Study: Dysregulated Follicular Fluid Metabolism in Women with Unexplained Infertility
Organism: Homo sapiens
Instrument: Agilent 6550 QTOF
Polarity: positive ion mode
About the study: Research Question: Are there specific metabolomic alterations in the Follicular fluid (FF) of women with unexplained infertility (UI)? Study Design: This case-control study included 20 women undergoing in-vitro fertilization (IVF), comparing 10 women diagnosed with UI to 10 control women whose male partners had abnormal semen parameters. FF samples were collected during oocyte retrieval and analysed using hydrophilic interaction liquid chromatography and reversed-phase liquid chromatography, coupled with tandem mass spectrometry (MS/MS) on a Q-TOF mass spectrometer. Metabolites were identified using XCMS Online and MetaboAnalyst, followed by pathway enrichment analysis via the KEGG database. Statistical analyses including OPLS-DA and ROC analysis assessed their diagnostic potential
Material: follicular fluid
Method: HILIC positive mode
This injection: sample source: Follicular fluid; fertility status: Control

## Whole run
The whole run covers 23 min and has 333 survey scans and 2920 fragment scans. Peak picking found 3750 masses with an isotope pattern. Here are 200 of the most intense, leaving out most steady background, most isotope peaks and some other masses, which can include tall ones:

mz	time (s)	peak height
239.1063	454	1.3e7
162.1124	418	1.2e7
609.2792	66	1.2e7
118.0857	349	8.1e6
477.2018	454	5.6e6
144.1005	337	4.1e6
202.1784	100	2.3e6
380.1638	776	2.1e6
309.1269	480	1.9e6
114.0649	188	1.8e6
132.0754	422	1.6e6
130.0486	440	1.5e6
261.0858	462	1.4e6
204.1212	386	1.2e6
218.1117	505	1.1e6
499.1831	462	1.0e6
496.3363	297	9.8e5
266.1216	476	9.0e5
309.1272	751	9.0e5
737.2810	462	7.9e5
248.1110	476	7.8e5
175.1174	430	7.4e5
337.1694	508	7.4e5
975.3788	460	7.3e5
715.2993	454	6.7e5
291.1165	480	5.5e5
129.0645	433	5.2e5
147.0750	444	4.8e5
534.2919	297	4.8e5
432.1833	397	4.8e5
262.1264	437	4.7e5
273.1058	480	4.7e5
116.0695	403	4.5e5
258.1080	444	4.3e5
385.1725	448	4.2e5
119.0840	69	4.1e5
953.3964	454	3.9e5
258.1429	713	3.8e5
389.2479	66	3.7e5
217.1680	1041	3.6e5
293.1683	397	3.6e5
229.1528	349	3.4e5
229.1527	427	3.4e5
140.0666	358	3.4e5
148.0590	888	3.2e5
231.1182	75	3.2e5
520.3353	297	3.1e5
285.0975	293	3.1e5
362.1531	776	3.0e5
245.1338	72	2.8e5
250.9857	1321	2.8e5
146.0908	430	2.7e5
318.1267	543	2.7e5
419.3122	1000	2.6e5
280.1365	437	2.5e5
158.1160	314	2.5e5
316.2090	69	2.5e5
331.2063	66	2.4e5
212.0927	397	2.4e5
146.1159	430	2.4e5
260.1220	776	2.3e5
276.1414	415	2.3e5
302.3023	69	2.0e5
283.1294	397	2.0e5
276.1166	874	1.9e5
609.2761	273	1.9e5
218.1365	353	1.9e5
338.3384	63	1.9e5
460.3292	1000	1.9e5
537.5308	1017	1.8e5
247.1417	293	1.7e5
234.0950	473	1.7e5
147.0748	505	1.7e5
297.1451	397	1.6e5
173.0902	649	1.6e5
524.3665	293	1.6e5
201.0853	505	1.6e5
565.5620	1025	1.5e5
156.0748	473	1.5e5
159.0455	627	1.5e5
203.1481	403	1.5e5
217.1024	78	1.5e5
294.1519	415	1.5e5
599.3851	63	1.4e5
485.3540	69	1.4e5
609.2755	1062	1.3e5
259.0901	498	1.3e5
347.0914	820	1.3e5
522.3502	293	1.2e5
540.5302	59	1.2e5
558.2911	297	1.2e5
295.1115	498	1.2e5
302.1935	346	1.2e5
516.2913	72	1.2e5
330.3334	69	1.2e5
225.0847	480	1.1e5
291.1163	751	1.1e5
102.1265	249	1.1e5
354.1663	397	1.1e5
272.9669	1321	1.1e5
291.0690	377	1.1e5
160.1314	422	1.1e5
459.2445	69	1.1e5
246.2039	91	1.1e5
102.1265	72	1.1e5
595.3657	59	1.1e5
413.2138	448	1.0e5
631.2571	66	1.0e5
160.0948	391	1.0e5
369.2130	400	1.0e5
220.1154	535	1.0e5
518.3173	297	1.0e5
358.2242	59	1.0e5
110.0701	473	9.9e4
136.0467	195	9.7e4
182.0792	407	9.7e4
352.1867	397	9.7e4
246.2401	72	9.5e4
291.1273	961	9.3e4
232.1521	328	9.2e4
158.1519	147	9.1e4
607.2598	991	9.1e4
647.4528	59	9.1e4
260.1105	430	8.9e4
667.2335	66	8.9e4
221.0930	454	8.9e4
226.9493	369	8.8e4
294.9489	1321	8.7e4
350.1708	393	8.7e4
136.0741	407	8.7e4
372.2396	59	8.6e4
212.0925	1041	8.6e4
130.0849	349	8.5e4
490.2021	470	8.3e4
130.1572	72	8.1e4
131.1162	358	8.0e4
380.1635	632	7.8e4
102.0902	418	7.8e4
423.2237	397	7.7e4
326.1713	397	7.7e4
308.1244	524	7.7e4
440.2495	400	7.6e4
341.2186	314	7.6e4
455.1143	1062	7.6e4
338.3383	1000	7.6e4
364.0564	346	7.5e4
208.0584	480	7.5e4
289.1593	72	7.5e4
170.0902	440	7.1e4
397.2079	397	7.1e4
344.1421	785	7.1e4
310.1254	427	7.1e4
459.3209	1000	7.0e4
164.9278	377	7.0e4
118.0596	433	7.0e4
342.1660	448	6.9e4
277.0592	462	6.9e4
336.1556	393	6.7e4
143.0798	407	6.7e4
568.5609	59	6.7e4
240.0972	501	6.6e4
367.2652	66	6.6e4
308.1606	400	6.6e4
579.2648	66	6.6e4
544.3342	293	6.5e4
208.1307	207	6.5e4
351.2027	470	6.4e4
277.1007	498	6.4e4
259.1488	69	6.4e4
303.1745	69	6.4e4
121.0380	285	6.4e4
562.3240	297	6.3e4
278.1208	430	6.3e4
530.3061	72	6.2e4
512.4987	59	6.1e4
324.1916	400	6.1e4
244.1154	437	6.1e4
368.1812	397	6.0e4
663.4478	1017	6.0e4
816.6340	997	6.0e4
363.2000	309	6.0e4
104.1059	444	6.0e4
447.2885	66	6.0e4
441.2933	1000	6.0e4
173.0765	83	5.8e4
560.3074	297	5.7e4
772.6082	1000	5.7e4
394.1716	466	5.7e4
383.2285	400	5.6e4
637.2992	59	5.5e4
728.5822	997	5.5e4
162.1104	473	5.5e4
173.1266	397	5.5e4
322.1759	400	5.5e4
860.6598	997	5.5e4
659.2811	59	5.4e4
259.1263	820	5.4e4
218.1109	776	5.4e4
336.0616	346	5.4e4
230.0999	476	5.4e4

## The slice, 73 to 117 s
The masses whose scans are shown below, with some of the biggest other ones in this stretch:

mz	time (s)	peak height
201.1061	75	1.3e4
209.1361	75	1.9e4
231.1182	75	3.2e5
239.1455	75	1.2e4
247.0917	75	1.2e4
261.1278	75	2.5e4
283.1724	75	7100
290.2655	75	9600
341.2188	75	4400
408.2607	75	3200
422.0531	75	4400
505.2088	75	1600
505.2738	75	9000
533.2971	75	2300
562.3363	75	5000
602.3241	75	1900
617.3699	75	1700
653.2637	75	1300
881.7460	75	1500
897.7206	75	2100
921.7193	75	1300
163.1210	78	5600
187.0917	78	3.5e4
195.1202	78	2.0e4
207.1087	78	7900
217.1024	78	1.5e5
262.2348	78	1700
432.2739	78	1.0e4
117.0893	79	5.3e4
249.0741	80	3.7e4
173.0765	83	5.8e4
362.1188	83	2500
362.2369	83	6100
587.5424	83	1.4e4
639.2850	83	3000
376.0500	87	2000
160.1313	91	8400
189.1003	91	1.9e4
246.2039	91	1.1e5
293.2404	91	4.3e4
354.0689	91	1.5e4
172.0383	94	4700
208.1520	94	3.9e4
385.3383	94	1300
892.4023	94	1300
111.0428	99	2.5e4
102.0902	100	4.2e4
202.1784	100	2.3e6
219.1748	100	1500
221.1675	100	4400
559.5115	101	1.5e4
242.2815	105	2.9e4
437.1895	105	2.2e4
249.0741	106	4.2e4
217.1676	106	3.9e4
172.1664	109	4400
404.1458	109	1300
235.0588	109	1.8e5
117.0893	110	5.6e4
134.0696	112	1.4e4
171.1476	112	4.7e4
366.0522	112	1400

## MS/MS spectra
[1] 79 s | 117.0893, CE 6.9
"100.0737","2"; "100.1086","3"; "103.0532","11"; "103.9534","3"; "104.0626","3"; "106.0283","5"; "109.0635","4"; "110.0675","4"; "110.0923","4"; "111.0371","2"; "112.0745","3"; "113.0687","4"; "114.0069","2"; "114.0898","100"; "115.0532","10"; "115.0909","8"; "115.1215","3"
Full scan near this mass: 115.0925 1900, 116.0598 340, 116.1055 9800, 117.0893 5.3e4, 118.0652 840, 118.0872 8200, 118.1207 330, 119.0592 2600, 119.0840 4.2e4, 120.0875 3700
Unknown.

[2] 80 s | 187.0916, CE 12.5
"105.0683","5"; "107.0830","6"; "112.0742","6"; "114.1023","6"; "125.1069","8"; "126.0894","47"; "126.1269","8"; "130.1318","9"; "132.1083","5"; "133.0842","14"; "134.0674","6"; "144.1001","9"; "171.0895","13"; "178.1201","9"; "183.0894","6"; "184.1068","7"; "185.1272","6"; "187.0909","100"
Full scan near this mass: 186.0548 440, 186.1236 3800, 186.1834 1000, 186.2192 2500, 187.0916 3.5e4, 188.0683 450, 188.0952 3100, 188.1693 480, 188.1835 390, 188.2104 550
Unknown.

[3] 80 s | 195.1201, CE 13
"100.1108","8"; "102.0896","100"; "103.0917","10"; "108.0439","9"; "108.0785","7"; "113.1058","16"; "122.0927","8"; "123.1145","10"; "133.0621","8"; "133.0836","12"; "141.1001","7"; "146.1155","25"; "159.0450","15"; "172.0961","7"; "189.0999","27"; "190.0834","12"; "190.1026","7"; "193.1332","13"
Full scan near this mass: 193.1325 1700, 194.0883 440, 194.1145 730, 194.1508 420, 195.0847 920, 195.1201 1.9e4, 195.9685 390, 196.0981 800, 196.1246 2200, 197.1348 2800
Small ions: 113.1058 C6H13N2+, 100.1108 C6H14N+.

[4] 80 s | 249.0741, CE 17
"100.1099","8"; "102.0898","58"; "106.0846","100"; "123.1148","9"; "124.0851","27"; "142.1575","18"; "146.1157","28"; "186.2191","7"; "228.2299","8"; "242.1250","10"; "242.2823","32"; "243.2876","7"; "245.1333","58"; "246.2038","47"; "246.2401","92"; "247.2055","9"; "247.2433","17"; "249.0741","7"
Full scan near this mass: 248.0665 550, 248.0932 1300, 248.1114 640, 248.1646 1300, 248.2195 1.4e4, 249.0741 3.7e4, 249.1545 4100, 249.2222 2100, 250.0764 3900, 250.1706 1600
Small ions: 124.0851 C6H10N3+, 106.0846 C4H12NO2+.

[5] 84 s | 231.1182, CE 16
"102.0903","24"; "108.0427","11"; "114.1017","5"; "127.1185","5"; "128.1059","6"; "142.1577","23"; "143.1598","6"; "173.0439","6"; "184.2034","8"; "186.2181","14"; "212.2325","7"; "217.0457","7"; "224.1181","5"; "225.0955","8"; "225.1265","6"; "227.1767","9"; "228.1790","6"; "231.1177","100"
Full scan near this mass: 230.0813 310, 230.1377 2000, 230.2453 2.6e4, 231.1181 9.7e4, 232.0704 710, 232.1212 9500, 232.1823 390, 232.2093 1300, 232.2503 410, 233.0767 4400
Unassigned.

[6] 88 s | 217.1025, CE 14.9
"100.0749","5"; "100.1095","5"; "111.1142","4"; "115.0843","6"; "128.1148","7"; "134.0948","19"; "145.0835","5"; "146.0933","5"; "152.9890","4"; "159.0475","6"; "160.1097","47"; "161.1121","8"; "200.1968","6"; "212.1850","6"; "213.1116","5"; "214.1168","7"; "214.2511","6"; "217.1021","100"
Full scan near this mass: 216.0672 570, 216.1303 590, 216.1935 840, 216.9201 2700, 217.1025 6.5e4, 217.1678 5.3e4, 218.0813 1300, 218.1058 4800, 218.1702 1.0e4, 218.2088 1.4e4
Unknown.

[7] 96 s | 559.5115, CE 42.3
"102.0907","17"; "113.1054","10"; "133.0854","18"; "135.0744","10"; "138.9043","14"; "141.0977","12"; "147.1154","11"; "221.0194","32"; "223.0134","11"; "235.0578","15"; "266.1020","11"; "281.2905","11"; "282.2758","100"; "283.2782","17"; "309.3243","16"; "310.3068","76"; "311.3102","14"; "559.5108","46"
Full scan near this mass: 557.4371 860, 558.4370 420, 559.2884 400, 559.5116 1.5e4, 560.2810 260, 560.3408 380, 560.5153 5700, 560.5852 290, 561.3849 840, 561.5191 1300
Small ions: 147.1154 C11H15+, 133.0854 C6H13O3+, 102.0907 C5H12NO+.

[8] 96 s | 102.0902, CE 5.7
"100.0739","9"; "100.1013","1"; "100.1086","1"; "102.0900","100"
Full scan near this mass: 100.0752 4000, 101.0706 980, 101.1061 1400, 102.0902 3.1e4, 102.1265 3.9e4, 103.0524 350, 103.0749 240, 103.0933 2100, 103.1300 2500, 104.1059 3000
Tentative composition C5H12NO+. The spectrum may be mixed.

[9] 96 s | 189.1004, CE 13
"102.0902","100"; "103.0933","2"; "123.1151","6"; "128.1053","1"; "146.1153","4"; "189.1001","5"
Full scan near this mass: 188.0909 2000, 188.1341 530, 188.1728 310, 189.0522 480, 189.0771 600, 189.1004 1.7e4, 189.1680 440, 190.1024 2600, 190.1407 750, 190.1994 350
Tentative composition C11H13N2O+.

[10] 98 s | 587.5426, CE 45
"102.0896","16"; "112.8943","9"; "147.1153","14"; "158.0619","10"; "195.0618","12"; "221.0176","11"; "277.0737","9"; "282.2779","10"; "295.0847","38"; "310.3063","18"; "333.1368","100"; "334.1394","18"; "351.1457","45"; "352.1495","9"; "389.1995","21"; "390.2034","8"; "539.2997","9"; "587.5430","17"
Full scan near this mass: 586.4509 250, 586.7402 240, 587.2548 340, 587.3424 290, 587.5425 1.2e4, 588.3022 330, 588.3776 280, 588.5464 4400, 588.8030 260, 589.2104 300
Ion formula C36H72N2NaO2+; adduct and structure open. Another ion of the same compound would help confirm this. Much of the strong signal is not assigned to this ion.

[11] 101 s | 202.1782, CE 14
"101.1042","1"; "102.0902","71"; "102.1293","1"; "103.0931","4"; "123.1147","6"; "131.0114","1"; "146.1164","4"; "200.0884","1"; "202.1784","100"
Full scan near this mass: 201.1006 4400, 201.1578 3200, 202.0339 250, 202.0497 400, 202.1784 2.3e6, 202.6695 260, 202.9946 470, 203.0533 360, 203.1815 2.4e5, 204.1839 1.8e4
Likely 4-Hydroxy-1-(2-hydroxyethyl)-2,2,6,6-tetramethylpiperidine, CC1(C)CC(O)CC(C)(C)N1CCO (C11H23NO2, [M+H]+). Class: Piperidines.
Chance of each structure for C11H23NO2 [M+H]+: 4-Hydroxy-1-(2-hydroxyethyl)-2,2,6,6-tetramethylpiperidine, CC1(C)CC(O)CC(C)(C)N1CCO: 71%; 1-(2-hydroxyethyl)-2,2,5,6-tetramethylpiperidin-4-ol, CC1C(O)CC(C)(C)N(CCO)C1C: 3%; other: 26%

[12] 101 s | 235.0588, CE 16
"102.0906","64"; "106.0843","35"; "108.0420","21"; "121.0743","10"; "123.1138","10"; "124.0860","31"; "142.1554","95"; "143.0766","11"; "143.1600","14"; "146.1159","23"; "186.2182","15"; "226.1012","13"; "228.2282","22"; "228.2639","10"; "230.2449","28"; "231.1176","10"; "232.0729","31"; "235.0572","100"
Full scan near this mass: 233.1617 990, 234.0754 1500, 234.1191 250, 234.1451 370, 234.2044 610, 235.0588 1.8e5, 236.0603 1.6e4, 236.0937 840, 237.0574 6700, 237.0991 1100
Small ions: 102.0906 C5H12NO+.

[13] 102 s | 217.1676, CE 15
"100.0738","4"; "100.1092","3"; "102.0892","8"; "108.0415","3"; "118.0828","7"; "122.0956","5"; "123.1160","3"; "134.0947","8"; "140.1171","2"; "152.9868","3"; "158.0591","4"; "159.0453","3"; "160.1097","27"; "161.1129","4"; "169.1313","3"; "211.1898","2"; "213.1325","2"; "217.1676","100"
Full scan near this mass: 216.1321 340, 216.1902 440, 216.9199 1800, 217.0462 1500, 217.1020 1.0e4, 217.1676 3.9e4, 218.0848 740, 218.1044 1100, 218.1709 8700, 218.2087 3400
Tentative composition C14H21N2+. A better scan would help confirm this.

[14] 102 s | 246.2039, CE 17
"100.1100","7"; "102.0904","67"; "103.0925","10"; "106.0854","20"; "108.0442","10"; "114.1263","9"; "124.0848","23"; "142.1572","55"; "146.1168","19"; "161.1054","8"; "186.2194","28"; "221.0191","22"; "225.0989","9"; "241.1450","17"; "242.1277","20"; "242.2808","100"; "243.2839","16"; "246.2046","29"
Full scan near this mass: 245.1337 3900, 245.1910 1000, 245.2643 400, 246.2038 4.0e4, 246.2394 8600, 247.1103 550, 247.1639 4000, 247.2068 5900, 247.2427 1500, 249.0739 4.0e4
Ion formula C13H28NO3+; adduct and structure open. A better scan would help confirm this.

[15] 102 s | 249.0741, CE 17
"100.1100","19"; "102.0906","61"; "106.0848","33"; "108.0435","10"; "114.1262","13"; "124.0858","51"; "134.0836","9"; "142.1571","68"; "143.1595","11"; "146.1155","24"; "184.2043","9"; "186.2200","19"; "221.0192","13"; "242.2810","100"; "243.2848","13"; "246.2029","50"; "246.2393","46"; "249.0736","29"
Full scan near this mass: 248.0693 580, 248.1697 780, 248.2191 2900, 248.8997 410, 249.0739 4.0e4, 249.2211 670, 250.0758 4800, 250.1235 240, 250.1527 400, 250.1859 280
Small ions: 124.0858 C6H10N3+, 106.0848 C4H12NO2+.

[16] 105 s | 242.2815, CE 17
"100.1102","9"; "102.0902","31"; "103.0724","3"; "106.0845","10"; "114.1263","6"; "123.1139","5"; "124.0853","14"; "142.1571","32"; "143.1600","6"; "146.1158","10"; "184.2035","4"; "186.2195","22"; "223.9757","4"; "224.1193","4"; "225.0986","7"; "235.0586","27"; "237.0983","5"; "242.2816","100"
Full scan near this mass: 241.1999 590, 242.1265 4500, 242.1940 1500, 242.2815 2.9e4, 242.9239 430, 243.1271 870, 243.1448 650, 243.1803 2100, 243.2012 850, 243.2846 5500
Losses from the precursor: C4H8 to 186.2195. Tentatively Tetrabutylammonium, CCCC[N+](CCCC)(CCCC)CCCC (C16H36N, [M]+).

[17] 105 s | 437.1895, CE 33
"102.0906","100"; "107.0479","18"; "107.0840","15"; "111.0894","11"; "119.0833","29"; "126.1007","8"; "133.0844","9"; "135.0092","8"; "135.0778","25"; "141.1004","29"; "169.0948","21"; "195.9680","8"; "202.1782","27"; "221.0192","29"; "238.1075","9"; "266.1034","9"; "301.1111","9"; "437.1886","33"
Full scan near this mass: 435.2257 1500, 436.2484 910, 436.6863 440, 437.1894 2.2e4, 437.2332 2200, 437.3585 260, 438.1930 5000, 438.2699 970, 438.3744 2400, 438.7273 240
Ion formula C24H30NaO6+; adduct and structure open. Another ion of the same compound would help confirm this. Much of the strong signal is not assigned to this ion.

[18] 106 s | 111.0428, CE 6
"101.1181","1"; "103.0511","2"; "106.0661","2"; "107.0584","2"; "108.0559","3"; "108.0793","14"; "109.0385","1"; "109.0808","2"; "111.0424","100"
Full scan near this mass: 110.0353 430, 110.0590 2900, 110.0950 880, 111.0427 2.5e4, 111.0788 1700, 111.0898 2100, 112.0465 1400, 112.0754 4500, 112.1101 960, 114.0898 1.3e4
Unassigned.

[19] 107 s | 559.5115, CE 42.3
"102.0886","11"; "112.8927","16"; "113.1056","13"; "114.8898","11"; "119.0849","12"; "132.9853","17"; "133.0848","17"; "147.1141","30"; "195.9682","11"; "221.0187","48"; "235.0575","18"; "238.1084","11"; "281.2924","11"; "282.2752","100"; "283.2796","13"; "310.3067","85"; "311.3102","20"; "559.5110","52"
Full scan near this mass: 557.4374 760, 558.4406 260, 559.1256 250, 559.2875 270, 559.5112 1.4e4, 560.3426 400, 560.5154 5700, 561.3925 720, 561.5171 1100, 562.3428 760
Ion C34H68N2NaO2+, likely [M+Na]+ of C34H68N2O2; structure open. Another ion of the same compound would help confirm this.

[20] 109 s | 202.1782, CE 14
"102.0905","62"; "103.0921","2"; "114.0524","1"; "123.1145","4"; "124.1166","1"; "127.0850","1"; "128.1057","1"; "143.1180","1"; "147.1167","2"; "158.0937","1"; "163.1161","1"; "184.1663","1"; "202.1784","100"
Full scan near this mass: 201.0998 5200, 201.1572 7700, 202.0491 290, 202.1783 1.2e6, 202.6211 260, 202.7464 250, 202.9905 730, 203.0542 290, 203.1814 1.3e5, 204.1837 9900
Tentatively 4-Hydroxy-1-(2-hydroxyethyl)-2,2,6,6-tetramethylpiperidine, CC1(C)CC(O)CC(C)(C)N1CCO (C11H23NO2, [M+H]+). Class: Piperidines. A better scan would help confirm this.
Chance of each structure for C11H23NO2 [M+H]+: 4-Hydroxy-1-(2-hydroxyethyl)-2,2,6,6-tetramethylpiperidine, CC1(C)CC(O)CC(C)(C)N1CCO: 57%; 1-(2-hydroxyethyl)-2,2,5,6-tetramethylpiperidin-4-ol, CC1C(O)CC(C)(C)N(CCO)C1C: 4%; 1-hydroxy-2,2,6-trimethyl-6-propylpiperidin-4-ol, CCCC1(C)CC(O)CC(C)(C)N1O: 3%; other: 36%

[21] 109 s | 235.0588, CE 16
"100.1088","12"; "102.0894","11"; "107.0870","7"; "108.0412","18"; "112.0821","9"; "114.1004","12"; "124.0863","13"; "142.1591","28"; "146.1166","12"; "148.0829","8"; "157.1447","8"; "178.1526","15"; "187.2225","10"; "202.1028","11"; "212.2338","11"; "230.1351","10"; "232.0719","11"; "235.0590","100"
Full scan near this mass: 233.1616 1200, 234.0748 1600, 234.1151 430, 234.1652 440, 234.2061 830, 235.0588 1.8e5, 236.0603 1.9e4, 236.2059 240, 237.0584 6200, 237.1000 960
No annotation.

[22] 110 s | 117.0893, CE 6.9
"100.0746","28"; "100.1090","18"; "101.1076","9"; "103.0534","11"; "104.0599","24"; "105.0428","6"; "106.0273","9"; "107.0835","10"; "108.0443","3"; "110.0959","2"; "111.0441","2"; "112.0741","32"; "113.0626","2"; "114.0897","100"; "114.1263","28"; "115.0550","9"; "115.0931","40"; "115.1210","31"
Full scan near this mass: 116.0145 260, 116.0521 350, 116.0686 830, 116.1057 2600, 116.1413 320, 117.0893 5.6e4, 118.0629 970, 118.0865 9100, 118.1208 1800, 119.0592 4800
Unknown.

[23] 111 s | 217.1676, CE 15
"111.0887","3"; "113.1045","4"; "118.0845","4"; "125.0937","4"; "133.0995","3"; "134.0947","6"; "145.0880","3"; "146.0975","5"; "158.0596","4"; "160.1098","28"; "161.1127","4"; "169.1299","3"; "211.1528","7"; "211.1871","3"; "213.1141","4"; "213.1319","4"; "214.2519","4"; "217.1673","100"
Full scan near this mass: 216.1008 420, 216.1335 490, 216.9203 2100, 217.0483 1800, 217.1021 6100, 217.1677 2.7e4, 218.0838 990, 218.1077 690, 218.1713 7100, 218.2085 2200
Small ions: 134.0947 C9H12N+, 133.0995 C10H13+.

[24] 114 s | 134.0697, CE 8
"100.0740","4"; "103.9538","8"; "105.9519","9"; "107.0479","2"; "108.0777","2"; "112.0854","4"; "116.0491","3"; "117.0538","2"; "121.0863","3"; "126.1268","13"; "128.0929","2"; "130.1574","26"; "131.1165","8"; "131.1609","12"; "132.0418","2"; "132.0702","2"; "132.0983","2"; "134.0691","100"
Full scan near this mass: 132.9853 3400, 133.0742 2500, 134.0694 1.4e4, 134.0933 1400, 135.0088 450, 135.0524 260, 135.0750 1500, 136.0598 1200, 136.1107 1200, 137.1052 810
Unknown.

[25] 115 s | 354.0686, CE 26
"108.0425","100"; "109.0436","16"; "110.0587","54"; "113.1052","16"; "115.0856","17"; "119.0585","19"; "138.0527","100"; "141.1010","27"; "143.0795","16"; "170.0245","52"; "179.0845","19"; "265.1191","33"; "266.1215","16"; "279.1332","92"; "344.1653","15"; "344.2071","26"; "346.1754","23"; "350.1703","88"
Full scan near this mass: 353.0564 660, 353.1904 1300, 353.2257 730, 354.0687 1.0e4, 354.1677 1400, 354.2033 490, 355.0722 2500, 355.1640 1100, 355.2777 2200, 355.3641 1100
Tentative composition C15H14F2N3O3S+. A better scan would help confirm this. Much of the strong signal is not assigned to this ion.

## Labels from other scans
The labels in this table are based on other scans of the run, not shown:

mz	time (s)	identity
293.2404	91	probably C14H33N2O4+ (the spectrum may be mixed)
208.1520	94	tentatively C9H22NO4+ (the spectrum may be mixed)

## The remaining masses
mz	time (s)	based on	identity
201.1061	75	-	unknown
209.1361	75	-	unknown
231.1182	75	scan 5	unknown
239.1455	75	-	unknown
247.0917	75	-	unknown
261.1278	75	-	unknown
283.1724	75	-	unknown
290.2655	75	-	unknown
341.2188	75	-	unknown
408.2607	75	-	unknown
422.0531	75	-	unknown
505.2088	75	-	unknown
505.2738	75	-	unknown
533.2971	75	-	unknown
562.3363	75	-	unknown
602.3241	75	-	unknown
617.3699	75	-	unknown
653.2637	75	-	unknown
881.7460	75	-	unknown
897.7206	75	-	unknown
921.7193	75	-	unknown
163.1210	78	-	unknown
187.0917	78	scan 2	unknown
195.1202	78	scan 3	unknown
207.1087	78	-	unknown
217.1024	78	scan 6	unknown
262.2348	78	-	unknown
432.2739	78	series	likely an ethoxylated polymer, in a series with steps of C2H4O
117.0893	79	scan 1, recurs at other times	unknown (perhaps background, or a peak's tail)
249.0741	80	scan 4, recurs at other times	unknown (perhaps background, or a peak's tail)
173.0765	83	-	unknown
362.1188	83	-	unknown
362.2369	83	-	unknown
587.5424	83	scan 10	probably C36H72N2NaO2+ (the spectrum may be mixed)
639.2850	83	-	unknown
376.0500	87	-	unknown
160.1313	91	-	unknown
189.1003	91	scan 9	tentatively C11H13N2O+
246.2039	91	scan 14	probably C13H28NO3+
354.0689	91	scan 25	tentatively C15H14F2N3O3S+ (the spectrum may be mixed)
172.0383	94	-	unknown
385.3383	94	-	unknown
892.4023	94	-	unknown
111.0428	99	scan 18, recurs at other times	unknown (perhaps background, or a peak's tail)
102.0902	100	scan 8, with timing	C5H12NO+, probably an in-source fragment of the molecule that gives 202.1784 (C11H23NO2), usually a lab contaminant
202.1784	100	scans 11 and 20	likely 4-Hydroxy-1-(2-hydroxyethyl)-2,2,6,6-tetramethylpiperidine, C11H23NO2 [M+H]+, usually a lab contaminant
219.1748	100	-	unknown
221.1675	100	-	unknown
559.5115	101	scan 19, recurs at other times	probably C34H68N2O2 [M+Na]+ (perhaps background, or a peak's tail)
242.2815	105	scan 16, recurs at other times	tentatively Tetrabutylammonium, C16H36N [M]+, usually a lab contaminant (perhaps background, or a peak's tail)
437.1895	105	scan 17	probably C24H30NaO6+ (the spectrum may be mixed)
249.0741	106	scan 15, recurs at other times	unknown (perhaps background, or a peak's tail)
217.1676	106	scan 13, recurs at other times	tentatively C14H21N2+ (perhaps background, or a peak's tail)
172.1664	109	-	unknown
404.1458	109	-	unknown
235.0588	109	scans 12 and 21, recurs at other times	unknown (perhaps background, or a peak's tail)
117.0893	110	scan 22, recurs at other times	unknown (perhaps background, or a peak's tail)
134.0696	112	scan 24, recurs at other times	unknown (perhaps background, or a peak's tail)
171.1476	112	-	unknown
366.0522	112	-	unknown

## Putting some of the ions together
- At 100 s, 2 masses probably come from one molecule, likely 4-Hydroxy-1-(2-hydroxyethyl)-2,2,6,6-tetramethylpiperidine (C11H23NO2), usually a lab contaminant: 202.1784 [M+H]+ and 102.0902 fragment.